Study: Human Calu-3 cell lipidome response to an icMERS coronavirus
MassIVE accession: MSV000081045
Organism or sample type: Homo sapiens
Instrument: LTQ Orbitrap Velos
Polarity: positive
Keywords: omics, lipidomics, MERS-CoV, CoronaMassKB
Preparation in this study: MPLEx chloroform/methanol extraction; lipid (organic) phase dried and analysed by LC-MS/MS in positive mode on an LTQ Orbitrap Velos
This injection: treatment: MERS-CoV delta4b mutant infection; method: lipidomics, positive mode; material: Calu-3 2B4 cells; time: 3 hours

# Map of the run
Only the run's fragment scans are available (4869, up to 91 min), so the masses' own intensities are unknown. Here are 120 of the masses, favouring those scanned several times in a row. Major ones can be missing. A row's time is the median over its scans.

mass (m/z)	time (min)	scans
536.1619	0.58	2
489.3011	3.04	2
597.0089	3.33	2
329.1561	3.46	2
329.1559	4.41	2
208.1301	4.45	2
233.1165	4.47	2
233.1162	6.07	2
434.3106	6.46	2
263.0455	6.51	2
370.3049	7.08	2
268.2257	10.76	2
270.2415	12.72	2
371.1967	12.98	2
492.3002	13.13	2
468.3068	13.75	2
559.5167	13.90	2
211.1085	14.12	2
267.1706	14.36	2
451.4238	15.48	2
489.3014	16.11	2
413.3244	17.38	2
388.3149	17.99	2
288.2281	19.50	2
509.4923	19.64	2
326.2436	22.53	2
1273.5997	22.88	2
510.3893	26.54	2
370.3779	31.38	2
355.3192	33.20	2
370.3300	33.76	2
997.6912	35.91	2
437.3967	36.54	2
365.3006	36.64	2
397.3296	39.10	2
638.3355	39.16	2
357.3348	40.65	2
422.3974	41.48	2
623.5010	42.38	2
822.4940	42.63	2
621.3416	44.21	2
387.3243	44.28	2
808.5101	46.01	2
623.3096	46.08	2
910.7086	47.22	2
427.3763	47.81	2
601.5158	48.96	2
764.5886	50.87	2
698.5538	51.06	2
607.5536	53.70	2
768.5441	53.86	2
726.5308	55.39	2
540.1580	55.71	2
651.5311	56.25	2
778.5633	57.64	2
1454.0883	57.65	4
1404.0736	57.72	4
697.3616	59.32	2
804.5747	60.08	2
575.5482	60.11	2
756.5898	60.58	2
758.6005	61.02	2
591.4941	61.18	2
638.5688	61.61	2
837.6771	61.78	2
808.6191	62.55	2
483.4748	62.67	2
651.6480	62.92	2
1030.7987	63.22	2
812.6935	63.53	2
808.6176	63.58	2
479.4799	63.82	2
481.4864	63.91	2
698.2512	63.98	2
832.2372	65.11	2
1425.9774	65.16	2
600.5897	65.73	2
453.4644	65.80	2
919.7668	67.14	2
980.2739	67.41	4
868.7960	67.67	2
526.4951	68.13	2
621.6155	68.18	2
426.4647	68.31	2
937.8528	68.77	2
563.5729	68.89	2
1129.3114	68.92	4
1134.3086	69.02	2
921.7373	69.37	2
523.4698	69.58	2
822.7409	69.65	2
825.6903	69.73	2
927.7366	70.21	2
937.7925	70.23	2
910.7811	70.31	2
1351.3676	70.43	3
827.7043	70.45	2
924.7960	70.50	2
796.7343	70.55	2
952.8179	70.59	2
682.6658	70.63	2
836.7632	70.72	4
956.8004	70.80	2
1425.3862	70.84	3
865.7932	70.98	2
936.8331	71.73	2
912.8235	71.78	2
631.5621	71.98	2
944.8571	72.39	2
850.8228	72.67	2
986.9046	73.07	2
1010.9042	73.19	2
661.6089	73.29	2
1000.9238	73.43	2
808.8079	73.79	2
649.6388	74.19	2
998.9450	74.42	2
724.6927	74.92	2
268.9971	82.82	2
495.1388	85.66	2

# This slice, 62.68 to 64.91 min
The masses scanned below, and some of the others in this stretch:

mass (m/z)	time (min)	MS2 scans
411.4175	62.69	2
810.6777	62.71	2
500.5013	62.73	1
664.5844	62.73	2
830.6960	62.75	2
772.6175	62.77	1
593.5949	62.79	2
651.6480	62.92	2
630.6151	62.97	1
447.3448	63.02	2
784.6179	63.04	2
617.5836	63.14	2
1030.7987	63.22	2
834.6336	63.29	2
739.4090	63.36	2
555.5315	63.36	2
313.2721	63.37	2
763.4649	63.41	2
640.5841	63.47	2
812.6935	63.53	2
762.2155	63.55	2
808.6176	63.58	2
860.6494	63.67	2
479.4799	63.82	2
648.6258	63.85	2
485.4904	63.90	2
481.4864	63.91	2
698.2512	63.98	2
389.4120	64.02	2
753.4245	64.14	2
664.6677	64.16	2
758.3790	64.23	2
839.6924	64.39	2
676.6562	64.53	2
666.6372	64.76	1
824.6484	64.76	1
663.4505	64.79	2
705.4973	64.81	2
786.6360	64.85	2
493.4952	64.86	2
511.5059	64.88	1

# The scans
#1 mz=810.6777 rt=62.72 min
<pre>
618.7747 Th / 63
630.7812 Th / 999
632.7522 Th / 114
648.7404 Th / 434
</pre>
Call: Composition C48H92NO8+; not identified further. This scan alone may not settle the call. Some main peaks are unassigned, so the spectrum may be mixed.

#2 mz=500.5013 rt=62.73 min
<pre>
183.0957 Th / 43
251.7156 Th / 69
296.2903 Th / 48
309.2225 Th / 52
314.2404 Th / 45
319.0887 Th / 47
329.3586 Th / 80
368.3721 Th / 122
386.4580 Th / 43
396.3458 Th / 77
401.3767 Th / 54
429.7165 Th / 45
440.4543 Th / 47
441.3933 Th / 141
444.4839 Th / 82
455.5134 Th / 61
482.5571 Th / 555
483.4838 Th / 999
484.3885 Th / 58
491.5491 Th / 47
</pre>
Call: Tentative composition C31H66NO3+. This scan alone may not settle the call. Some main peaks are unassigned, so the spectrum may be mixed.

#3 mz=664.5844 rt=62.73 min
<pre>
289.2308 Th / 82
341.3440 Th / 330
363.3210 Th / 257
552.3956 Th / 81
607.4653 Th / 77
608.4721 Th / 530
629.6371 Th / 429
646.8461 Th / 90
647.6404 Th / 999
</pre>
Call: Likely inorganic or metal-containing ion. (p = 0.80)

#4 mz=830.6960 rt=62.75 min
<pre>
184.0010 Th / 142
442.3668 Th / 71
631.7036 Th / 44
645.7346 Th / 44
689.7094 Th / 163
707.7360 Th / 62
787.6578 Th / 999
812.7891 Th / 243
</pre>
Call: Ion C48H97NO7P+, likely [M+H]+ of C48H96NO7P; structure open. This scan alone may not settle the call. (p = 0.87)

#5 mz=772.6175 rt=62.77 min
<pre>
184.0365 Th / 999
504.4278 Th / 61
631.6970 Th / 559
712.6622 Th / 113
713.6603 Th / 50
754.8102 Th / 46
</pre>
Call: Tentative composition C44H87NO7P+. (p = 0.70)

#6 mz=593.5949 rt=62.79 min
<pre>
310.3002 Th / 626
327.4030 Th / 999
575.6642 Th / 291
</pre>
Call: Tentative composition C38H77N2O2+. This scan alone may not settle the call. Some main peaks are unassigned, so the spectrum may be mixed.

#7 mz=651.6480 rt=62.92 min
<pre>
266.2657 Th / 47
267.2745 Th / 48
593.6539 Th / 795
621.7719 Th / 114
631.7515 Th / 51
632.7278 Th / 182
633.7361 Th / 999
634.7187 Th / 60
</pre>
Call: Likely inorganic or metal-containing ion. (p = 0.65)

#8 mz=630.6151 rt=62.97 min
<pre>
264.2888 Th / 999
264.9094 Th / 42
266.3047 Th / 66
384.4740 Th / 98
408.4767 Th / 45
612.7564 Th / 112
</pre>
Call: Composition C42H80NO2+; not identified further. This scan alone may not settle the call. Some main peaks are unassigned, so the spectrum may be mixed.

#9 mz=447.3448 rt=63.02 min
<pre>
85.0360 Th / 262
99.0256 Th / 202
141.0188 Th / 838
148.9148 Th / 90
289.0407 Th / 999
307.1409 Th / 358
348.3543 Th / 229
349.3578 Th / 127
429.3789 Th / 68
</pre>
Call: Tentative composition C28H47O4+. Some main peaks are unassigned, so the spectrum may be mixed.

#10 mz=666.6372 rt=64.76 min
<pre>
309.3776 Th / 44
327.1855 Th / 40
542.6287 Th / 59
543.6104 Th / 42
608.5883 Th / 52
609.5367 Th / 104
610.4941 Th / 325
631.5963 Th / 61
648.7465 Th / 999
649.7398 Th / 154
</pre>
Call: Tentative composition C42H84NO4+. Some main peaks are unassigned, so the spectrum may be mixed.

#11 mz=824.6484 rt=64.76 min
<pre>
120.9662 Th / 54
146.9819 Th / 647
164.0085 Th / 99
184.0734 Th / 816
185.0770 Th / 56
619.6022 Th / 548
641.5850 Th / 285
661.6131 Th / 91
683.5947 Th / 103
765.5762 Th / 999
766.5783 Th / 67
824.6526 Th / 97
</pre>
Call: Tentatively the lipid PC O-38:1 (C46H92NO7P, [M+Na]+). (p = 0.59)

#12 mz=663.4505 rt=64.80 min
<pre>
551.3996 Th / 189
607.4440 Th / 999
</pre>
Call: Composition C42H64O4P+; not identified further. This scan alone may not settle the call. Some main peaks are unassigned, so the spectrum may be mixed.

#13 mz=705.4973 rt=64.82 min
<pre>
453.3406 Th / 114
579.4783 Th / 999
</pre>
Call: Tentative composition C45H70O4P+. This scan alone may not settle the call.

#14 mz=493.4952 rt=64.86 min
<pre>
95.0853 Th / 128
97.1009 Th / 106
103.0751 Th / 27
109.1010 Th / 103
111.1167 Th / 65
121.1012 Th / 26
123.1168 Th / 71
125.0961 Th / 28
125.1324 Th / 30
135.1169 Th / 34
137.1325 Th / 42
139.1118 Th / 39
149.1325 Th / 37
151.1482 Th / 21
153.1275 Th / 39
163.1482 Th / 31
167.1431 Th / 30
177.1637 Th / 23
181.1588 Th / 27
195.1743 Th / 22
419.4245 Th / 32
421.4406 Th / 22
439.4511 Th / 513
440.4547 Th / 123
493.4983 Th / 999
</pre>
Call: Tentative composition C33H65O2+. This scan alone may not settle the call. (p = 0.72)

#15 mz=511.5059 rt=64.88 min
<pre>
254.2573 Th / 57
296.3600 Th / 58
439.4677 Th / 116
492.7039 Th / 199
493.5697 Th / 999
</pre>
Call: Likely inorganic or metal-containing ion. (p = 0.80)

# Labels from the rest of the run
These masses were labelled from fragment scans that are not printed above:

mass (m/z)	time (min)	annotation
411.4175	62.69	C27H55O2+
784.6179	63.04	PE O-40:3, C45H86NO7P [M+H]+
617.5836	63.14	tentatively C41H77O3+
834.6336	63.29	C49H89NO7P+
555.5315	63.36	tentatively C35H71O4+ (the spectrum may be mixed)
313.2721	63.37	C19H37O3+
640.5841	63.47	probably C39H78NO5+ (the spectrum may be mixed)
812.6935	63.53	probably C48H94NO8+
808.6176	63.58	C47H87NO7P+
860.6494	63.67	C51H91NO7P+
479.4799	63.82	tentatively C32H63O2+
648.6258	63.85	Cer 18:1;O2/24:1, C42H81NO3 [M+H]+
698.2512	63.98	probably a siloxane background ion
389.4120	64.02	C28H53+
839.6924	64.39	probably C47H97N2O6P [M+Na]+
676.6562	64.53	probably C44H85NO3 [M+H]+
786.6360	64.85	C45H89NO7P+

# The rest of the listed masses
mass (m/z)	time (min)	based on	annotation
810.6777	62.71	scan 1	probably C48H92NO8+ (the spectrum may be mixed)
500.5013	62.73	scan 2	tentatively C31H66NO3+ (the spectrum may be mixed)
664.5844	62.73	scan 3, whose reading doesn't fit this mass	no label
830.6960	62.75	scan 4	probably C48H96NO7P [M+H]+
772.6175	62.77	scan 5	tentatively C44H87NO7P+
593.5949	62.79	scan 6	tentatively C38H77N2O2+ (the spectrum may be mixed)
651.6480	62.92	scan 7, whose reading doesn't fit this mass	no label
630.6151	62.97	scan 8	probably C42H80NO2+ (the spectrum may be mixed)
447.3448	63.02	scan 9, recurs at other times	tentatively C28H47O4+ (the spectrum may be mixed) (perhaps background, or a peak's tail)
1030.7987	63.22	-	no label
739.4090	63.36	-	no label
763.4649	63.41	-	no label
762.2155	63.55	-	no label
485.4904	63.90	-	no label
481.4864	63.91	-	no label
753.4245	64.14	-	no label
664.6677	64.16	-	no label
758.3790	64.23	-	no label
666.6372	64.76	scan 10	tentatively C42H84NO4+ (the spectrum may be mixed)
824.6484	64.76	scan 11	tentatively PC O-38:1, C46H92NO7P [M+Na]+
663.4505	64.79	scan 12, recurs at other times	probably C42H64O4P+ (the spectrum may be mixed) (perhaps background, or a peak's tail)
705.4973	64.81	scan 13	tentatively C45H70O4P+
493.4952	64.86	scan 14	tentatively C33H65O2+
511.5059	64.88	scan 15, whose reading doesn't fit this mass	no label